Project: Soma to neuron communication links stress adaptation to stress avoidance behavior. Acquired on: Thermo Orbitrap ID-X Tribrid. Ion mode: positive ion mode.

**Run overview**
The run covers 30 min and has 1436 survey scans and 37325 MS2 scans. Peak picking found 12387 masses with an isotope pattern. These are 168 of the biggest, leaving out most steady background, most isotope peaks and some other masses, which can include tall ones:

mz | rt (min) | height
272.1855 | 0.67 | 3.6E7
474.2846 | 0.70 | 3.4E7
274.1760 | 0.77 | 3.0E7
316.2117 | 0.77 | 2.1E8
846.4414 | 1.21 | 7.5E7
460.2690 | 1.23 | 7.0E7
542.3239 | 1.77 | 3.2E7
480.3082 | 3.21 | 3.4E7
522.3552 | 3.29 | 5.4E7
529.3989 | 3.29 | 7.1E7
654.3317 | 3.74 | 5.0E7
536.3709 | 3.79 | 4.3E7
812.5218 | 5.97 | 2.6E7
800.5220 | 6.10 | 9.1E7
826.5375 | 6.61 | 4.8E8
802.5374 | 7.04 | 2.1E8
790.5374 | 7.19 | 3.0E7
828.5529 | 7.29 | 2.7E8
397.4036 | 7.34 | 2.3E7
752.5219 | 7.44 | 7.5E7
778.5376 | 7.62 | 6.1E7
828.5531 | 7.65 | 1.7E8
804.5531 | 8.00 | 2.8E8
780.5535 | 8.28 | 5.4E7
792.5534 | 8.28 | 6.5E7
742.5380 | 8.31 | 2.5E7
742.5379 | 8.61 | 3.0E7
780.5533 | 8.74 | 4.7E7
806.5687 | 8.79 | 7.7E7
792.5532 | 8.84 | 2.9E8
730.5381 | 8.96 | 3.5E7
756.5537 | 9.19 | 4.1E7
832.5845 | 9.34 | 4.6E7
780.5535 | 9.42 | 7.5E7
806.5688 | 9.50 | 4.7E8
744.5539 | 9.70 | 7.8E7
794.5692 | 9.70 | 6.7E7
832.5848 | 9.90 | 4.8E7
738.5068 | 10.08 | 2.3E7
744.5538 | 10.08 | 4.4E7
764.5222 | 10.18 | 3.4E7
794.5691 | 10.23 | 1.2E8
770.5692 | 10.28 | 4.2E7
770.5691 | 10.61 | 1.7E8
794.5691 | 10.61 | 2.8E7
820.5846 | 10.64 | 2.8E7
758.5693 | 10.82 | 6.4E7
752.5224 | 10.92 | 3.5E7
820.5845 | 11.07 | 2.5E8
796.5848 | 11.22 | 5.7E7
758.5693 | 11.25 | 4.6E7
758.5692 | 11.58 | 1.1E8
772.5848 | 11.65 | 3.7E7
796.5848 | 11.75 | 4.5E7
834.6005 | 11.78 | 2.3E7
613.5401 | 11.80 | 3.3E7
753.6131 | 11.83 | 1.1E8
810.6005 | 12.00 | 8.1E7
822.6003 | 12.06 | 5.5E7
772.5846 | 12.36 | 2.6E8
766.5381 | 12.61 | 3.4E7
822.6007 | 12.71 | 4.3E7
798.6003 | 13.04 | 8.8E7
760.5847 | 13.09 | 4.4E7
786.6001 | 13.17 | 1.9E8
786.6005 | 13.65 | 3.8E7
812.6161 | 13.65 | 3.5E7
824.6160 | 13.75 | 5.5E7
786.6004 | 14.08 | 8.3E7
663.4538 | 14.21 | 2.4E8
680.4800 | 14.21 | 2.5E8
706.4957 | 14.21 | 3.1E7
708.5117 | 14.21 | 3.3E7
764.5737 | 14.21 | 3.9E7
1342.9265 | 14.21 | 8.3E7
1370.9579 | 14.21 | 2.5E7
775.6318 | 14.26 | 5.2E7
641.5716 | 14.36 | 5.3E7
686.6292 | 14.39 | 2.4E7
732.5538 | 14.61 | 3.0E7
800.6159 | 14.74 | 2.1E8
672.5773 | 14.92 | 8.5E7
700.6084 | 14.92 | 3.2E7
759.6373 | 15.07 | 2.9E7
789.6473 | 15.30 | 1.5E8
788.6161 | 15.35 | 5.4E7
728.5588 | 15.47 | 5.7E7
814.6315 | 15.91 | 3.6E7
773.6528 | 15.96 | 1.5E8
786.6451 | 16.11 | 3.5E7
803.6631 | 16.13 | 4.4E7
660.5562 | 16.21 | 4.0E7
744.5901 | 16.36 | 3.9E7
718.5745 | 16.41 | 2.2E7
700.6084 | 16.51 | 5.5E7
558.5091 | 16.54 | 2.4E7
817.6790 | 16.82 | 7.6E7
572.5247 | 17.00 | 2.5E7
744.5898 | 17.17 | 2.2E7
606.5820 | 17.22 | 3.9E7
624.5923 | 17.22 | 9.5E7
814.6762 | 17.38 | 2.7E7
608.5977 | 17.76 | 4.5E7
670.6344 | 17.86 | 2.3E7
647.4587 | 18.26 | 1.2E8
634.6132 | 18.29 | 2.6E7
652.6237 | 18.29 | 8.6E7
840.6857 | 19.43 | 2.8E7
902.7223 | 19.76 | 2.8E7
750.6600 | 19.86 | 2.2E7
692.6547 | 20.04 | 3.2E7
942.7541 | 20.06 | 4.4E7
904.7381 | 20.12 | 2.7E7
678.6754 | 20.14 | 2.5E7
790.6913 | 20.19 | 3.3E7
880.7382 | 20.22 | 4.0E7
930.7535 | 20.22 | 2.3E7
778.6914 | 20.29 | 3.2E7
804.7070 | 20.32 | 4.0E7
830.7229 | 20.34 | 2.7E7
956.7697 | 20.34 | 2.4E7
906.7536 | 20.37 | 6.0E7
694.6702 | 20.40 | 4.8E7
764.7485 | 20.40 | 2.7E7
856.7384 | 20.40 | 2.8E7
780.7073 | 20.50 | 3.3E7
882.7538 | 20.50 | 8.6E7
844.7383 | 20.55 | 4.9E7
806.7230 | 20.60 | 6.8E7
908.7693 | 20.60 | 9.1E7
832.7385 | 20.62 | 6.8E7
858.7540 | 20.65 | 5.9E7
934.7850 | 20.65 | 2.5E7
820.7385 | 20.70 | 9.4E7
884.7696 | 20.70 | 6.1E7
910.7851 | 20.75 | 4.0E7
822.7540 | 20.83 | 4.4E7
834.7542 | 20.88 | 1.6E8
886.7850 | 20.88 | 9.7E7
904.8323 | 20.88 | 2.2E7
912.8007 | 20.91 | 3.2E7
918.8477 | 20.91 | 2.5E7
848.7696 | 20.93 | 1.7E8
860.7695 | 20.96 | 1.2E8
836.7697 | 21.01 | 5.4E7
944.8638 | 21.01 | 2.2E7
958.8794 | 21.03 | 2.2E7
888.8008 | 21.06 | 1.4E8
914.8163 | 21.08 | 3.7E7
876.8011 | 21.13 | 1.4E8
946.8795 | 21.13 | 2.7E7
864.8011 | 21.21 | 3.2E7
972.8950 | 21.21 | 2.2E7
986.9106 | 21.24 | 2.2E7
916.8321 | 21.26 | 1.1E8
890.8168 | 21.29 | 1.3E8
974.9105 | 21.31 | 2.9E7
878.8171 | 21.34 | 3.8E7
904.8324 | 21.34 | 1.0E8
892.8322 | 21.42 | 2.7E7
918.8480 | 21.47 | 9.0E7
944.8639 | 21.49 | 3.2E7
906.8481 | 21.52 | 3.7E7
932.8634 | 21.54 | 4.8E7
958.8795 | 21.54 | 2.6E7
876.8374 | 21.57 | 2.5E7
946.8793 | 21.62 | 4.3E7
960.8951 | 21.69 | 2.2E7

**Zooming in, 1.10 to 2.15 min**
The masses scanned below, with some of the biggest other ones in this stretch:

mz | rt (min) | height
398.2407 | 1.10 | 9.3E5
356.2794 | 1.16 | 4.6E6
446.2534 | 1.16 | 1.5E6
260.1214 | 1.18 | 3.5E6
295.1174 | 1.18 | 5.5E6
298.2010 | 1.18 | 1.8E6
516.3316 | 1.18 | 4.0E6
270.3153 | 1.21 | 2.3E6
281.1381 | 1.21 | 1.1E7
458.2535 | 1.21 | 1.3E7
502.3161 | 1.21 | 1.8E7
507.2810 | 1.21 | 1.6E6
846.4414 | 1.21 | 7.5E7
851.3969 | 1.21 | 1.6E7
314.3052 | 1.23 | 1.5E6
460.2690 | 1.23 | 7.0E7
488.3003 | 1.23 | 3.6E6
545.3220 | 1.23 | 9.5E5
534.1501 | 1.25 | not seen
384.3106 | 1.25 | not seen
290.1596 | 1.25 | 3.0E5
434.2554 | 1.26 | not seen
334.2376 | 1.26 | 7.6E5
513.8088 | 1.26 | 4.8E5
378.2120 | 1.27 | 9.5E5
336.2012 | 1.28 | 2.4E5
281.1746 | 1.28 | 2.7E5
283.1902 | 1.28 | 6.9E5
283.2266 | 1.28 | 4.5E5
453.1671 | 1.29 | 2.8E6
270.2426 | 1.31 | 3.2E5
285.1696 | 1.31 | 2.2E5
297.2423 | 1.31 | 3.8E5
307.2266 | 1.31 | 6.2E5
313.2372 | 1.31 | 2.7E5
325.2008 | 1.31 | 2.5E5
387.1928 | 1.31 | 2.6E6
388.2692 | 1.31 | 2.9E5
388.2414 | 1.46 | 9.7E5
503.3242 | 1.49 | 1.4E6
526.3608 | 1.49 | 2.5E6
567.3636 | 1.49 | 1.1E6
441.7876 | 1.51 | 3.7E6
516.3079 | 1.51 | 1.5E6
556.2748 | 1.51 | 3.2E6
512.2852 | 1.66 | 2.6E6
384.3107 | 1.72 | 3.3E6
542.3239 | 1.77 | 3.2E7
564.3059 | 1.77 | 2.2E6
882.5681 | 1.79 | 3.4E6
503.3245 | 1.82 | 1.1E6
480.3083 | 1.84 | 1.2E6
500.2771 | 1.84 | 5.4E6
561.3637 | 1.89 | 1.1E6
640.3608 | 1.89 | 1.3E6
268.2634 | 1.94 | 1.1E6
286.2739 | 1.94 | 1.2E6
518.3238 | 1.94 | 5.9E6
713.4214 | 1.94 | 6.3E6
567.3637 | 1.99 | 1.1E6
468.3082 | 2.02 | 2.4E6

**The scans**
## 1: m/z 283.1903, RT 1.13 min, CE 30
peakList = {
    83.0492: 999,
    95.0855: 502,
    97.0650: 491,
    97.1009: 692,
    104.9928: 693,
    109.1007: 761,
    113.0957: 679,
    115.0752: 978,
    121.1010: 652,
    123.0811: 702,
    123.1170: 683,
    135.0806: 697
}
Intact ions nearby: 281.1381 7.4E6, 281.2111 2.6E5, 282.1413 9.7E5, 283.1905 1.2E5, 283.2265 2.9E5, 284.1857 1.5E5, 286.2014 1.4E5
Ion formula probably C16H27O4+. (p = 0.83) The spectrum may be mixed.
Peak assignments: m/z 135.0806 C9H11O+ | m/z 123.1170 C9H15+ | m/z 123.0811 C8H11O+ | m/z 121.1010 C9H13+ | m/z 115.0752 C6H11O2+ | m/z 113.0957 C7H13O+ | m/z 109.1007 C8H13+ | m/z 97.1009 C7H13+ | m/z 97.0650 C6H9O+ | m/z 95.0855 C7H11+ | m/z 83.0492 C5H7O+

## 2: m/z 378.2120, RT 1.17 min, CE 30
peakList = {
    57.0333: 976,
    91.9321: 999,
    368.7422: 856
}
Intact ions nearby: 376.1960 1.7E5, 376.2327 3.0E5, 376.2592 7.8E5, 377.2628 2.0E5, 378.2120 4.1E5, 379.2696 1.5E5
Ion formula probably C17H32NO8+. A better scan would help confirm this.

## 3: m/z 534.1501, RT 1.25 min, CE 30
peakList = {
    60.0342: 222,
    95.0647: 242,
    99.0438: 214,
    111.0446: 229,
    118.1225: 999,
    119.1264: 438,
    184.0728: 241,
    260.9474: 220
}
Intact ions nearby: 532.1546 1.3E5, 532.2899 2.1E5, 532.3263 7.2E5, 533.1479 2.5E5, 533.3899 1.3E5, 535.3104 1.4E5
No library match. Formula: undetermined. By mass alone: 118.1225 C6H16NO+, 99.0438 C5H7O2+.

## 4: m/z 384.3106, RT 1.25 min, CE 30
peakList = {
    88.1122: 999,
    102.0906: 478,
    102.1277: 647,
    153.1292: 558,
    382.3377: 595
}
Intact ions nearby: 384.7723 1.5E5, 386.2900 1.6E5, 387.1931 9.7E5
Ion formula C22H42NO4+; adduct and structure open. (p = 0.90).
Peak assignments: m/z 102.1277 C6H16N+ | m/z 102.0906 C5H12NO+ | m/z 88.1122 C5H14N+

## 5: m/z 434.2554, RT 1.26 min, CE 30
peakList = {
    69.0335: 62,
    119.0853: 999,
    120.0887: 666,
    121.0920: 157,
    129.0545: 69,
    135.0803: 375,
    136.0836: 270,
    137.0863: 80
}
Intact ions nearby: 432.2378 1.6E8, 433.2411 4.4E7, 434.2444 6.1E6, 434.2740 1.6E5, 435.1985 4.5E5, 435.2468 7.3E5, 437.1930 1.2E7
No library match. Formula: undetermined. By mass alone: 135.0803 C9H11O+, 129.0545 C6H9O3+, 119.0853 C9H11+, 69.0335 C4H5O+.

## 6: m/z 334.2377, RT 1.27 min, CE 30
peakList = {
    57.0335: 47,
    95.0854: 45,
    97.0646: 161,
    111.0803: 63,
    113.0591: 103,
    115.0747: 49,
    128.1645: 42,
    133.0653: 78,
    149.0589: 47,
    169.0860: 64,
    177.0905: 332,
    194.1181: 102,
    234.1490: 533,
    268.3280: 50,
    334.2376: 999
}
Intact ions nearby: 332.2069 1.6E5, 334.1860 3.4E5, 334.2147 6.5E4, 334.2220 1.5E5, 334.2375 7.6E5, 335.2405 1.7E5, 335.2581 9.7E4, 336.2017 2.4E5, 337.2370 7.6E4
Likely formula C20H31NO3 ([M+H]+, ion C20H32NO3+). (p = 0.83).
Peak assignments: m/z 334.2376 precursor | m/z 234.1490 C14H20NO2+ | m/z 194.1181 C11H16NO2+ | m/z 177.0905 C11H13O2+ | m/z 169.0860 C9H13O3+ | m/z 149.0589 C9H9O2+ | m/z 133.0653 C9H9O+ | m/z 115.0747 C6H11O2+ | m/z 113.0591 C6H9O2+ | m/z 111.0803 C7H11O+ | m/z 97.0646 C6H9O+ | m/z 95.0854 C7H11+ | m/z 57.0335 C3H5O+

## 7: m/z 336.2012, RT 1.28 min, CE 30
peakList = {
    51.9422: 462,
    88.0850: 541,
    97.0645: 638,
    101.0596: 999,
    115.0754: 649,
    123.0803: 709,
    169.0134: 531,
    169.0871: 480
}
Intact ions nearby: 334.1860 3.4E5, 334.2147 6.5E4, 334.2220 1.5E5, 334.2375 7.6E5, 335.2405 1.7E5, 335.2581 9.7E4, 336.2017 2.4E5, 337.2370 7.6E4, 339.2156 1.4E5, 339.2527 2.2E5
Ion formula probably C15H30NO7+. (p = 0.53).
Peak assignments: m/z 169.0134 C7H5O5+ | m/z 123.0803 C8H11O+ | m/z 115.0754 C6H11O2+ | m/z 101.0596 C5H9O2+ | m/z 97.0645 C6H9O+

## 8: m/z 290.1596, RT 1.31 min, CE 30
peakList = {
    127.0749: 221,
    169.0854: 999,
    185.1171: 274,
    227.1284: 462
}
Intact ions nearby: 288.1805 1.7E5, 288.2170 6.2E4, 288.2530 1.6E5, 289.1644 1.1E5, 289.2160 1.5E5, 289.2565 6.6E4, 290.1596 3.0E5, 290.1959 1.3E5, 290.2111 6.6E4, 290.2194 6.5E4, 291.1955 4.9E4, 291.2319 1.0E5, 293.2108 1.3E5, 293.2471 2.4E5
Likely formula C13H20O6 ([M+NH4]+, ion C13H24NO6+). (p = 0.93).
Peak assignments: m/z 185.1171 C10H17O3+ | m/z 169.0854 C9H13O3+ | m/z 127.0749 C7H11O2+

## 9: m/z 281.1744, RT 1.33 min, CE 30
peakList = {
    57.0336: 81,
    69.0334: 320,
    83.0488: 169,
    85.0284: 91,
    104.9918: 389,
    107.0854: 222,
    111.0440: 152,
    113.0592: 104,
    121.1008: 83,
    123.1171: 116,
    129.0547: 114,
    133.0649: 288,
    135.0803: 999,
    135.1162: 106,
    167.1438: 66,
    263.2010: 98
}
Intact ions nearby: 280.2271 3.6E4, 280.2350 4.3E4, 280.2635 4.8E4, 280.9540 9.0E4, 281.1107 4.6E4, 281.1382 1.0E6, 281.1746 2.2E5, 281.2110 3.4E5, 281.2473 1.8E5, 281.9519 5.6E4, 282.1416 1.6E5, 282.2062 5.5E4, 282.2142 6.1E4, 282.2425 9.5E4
Ion formula C16H25O4+; adduct and structure open. (p = 0.96).
Peak assignments: m/z 135.1162 C10H15+ | m/z 135.0803 C9H11O+ | m/z 133.0649 C9H9O+ | m/z 129.0547 C6H9O3+ | m/z 123.1171 C9H15+ | m/z 121.1008 C9H13+ | m/z 113.0592 C6H9O2+ | m/z 111.0440 C6H7O2+ | m/z 107.0854 C8H11+ | m/z 85.0284 C4H5O2+ | m/z 83.0488 C5H7O+ | m/z 69.0334 C4H5O+ | m/z 57.0336 C3H5O+

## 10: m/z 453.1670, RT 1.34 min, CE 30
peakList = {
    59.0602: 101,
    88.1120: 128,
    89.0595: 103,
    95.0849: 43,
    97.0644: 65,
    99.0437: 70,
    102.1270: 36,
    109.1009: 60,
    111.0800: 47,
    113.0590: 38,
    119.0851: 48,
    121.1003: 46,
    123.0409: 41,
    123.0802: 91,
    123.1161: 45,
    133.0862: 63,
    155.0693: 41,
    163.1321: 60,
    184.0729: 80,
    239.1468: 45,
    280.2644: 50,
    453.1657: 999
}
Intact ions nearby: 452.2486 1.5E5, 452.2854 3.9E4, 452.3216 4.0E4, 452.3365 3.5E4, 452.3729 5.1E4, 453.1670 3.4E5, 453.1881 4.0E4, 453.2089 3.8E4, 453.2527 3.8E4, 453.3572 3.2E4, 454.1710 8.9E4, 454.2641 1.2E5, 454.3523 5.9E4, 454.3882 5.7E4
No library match. Formula: undetermined. By mass alone: 163.1321 C8H19O3+, 123.0802 C8H11O+, 119.0851 C9H11+, 111.0800 C7H11O+, 109.1009 C8H13+, 99.0437 C5H7O2+, 97.0644 C6H9O+, 95.0849 C7H11+, 89.0595 C4H9O2+, 88.1120 C5H14N+, 59.0602 C2H7N2+.

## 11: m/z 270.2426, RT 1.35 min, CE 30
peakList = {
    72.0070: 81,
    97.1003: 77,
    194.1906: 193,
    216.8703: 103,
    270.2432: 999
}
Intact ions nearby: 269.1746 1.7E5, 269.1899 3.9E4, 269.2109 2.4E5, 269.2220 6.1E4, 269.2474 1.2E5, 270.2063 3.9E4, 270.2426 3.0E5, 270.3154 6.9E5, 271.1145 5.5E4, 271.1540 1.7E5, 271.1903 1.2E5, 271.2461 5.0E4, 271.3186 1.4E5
Ion formula C16H32NO2+; adduct and structure open. (p = 0.96).
Peak assignments: m/z 270.2432 precursor | m/z 194.1906 C13H24N+ loss of C3H8O2 | m/z 97.1003 C7H13+ | m/z 72.0070 C2H2NO2+

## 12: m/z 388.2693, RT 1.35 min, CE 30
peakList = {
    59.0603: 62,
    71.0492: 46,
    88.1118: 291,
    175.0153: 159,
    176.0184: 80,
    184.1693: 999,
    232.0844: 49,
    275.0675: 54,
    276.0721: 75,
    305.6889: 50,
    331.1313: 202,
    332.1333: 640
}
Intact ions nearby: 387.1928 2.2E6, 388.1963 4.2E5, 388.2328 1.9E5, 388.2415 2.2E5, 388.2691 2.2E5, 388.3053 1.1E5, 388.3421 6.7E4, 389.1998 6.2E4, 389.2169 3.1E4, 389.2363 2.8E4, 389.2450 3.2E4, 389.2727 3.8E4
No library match. Formula: undetermined. By mass alone: 88.1118 C5H14N+, 59.0603 C2H7N2+. The spectrum may be mixed.

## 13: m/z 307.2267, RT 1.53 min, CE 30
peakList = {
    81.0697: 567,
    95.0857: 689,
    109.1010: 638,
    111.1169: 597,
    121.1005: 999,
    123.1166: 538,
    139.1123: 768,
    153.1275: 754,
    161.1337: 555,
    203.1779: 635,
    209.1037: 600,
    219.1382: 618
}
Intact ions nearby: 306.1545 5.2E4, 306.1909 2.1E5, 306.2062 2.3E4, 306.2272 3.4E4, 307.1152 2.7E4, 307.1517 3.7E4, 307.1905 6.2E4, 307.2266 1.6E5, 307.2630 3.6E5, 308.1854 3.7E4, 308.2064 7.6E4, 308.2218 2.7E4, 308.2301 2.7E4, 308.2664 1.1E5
Likely formula C19H30O3 ([M+H]+, ion C19H31O3+). (p = 0.72) The spectrum may be mixed.
Peak assignments: m/z 219.1382 C14H19O2+ loss of C5H12O | m/z 153.1275 C10H17O+ | m/z 139.1123 C9H15O+ | m/z 123.1166 C9H15+ | m/z 121.1005 C9H13+ | m/z 111.1169 C8H15+ | m/z 109.1010 C8H13+ | m/z 95.0857 C7H11+ | m/z 81.0697 C6H9+

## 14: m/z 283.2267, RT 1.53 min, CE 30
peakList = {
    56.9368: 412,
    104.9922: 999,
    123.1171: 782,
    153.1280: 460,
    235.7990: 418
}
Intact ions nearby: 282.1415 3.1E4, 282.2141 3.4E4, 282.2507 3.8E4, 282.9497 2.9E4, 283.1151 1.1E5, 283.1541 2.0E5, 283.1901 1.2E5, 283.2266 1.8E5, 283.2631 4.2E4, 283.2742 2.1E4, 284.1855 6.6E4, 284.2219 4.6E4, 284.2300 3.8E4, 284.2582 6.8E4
Ion formula probably C17H31O3+. A better scan would help confirm this. Some main peaks are unassigned, so the spectrum may be mixed. The spectrum may be mixed.

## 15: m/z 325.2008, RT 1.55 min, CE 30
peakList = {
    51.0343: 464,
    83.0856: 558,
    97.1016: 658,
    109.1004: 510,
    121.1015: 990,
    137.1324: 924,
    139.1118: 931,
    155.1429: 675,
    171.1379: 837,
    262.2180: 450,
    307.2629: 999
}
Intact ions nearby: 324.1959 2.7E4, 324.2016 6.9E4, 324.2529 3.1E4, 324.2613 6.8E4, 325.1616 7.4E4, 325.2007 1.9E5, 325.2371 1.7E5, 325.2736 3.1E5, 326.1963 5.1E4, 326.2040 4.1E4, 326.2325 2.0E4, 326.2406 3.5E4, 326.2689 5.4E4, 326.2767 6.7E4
Likely formula C18H28O5 ([M+H]+, ion C18H29O5+). A better scan would help confirm this. (p = 0.73) The spectrum may be mixed.
Chance of each structure for C18H28O5 [M+H]+: Hymeglusin, CC(=CC(=O)O)C=C(C)CC(C)CCCCC1OC(=O)C1CO 21% | CC(C)=CCCC(C)=CCCC(C)=CCOC(C(=O)O)C(=O)O 5% | CC1CCC(O)(C(C)C)C2C=C(COC(=O)CC(=O)O)CCC12 3% | other 71%
Peak assignments: m/z 171.1379 C10H19O2+ | m/z 155.1429 C10H19O+ | m/z 139.1118 C9H15O+ | m/z 137.1324 C10H17+ | m/z 121.1015 C9H13+ | m/z 109.1004 C8H13+ | m/z 97.1016 C7H13+ | m/z 83.0856 C6H11+

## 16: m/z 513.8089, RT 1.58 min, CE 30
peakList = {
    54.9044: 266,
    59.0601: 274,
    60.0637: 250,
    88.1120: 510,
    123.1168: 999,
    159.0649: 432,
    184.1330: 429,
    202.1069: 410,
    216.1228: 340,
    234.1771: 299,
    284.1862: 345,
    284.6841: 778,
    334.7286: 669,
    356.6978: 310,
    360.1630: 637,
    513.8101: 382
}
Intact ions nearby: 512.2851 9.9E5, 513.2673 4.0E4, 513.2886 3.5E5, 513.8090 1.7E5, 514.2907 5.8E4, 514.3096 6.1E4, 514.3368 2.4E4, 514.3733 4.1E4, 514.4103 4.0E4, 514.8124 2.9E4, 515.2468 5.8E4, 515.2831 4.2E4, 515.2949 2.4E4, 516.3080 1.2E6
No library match. Formula: undetermined. By mass alone: 159.0649 C7H11O4+, 123.1168 C9H15+, 88.1120 C5H14N+, 59.0601 C2H7N2+. The spectrum may be mixed.

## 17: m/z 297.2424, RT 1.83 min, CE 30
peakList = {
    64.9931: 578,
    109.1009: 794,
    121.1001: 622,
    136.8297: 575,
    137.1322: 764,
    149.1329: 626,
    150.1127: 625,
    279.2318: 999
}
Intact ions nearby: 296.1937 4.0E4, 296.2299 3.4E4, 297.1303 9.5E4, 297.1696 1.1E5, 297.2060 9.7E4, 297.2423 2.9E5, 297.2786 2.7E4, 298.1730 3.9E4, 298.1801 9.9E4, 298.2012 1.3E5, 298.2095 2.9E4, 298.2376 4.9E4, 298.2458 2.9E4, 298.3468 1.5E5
Ion formula C18H33O3+; adduct and structure open. (p = 0.94).
Peak assignments: m/z 279.2318 C18H31O2+ loss of H2O | m/z 149.1329 C11H17+ | m/z 137.1322 C10H17+ | m/z 121.1001 C9H13+ | m/z 109.1009 C8H13+

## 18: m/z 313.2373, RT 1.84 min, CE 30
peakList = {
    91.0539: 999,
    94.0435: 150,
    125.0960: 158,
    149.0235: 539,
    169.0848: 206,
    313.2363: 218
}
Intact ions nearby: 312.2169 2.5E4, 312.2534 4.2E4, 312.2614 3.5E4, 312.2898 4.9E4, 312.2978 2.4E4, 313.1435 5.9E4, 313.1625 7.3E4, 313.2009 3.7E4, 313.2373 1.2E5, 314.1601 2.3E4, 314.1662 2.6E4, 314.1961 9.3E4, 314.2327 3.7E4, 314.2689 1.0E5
Likely formula C18H32O4 ([M+H]+, ion C18H33O4+). (p = 0.73) The spectrum may be mixed.
Peak assignments: m/z 313.2363 precursor | m/z 169.0848 C9H13O3+ | m/z 125.0960 C8H13O+ | m/z 91.0539 C7H7+

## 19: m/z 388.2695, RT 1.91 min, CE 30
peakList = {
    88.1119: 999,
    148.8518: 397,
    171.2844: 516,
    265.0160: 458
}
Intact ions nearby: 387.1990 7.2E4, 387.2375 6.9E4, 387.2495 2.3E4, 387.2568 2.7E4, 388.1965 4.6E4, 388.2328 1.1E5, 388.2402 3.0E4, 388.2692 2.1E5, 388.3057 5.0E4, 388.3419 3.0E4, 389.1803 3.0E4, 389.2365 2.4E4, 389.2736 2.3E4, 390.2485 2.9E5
Ion formula probably C20H38NO6+. A better scan would help confirm this. Some main peaks are unassigned, so the spectrum may be mixed. The spectrum may be mixed.

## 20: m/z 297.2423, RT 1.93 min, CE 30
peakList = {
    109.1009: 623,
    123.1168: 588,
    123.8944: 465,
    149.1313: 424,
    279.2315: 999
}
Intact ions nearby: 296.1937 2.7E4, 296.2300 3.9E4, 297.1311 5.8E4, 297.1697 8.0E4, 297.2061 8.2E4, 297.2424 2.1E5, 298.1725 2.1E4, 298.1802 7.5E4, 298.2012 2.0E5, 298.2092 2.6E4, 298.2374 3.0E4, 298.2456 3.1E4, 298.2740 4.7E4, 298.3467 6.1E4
Likely formula C18H32O3 ([M+H]+, ion C18H33O3+). (p = 0.76) The spectrum may be mixed.
Peak assignments: m/z 279.2315 C18H31O2+ loss of H2O | m/z 149.1313 C11H17+ | m/z 123.1168 C9H15+ | m/z 109.1009 C8H13+

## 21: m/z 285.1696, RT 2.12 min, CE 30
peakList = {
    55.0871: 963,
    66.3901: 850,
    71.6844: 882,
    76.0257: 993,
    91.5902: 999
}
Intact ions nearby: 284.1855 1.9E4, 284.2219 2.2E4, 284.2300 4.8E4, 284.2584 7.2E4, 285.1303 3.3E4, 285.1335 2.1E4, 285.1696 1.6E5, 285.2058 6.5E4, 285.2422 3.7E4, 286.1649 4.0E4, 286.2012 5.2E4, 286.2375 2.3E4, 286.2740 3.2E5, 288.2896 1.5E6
Ion formula probably C15H25O5+. A better scan would help confirm this. Some main peaks are unassigned, so the spectrum may be mixed. The spectrum may be mixed.

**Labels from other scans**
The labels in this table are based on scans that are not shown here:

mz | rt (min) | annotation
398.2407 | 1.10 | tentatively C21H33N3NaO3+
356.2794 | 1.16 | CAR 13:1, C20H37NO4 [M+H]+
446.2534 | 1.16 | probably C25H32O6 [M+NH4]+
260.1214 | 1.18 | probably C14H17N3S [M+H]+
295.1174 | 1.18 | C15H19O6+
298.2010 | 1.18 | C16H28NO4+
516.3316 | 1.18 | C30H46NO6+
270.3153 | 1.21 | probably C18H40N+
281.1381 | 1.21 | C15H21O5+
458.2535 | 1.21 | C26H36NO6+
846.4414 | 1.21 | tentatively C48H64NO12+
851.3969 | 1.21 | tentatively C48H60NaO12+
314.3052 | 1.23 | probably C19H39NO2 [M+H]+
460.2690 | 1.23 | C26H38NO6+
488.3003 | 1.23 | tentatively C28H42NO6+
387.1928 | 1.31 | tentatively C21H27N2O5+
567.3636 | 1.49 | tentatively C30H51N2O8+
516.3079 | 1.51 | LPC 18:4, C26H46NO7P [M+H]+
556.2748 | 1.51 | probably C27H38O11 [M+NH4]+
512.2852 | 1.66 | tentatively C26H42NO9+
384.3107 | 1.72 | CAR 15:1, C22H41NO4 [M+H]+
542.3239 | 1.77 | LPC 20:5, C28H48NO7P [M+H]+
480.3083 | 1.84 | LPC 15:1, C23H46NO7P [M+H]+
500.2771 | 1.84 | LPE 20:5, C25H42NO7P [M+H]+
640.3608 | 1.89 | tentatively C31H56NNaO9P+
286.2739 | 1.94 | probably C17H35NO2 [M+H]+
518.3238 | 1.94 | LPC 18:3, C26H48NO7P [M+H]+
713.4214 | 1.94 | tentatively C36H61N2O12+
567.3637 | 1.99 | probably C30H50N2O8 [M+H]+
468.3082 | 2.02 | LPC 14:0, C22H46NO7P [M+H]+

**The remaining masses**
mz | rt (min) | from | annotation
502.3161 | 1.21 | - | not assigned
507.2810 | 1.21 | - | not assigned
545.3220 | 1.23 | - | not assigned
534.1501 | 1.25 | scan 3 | not assigned
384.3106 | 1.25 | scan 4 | C22H42NO4+ (not in the survey scan, so doubtful)
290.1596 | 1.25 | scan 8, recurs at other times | probably C13H20O6 [M+NH4]+ (perhaps background, or a peak's tail)
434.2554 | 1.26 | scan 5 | not assigned
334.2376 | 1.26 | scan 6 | probably C20H31NO3 [M+H]+
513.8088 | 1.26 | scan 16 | not assigned
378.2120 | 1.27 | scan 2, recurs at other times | tentatively C17H32NO8+ (perhaps background, or a peak's tail)
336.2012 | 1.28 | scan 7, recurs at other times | tentatively C15H30NO7+ (perhaps background, or a peak's tail)
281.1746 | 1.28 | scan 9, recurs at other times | C16H25O4+ (perhaps background, or a peak's tail)
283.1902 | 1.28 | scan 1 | tentatively C16H27O4+ (the spectrum may be mixed)
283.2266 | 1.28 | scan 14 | tentatively C17H31O3+ (the spectrum may be mixed)
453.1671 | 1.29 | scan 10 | not assigned
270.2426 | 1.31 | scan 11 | C16H32NO2+
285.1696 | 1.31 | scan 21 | tentatively C15H25O5+ (the spectrum may be mixed)
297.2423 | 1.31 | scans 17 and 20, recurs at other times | probably C18H32O3 [M+H]+ (the spectrum may be mixed) (perhaps background, or a peak's tail)
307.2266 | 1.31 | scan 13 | probably C19H30O3 [M+H]+ (the spectrum may be mixed)
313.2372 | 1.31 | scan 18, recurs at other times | probably C18H32O4 [M+H]+ (the spectrum may be mixed) (perhaps background, or a peak's tail)
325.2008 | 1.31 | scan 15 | probably C18H28O5 [M+H]+ (the spectrum may be mixed)
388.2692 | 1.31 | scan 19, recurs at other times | tentatively C20H38NO6+ (the spectrum may be mixed) (perhaps background, or a peak's tail)
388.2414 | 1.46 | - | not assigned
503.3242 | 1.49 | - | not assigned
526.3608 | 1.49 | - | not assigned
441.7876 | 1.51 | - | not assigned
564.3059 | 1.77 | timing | probably [M+Na]+ of the molecule that gives 542.3239 (LPC 20:5)
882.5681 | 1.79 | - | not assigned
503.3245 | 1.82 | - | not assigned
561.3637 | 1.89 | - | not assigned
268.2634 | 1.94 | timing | probably [M+H-H2O]+ of the molecule that gives 286.2739 (C17H35NO2)

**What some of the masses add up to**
- At 1.77 min, 2 masses probably come from one molecule, LPC 20:5 (C28H48NO7P): 542.3239 [M+H]+ and 564.3059 [M+Na]+.
- At 1.94 min, 2 masses probably come from one molecule, C17H35NO2: 286.2739 [M+H]+ and 268.2634 [M+H-H2O]+.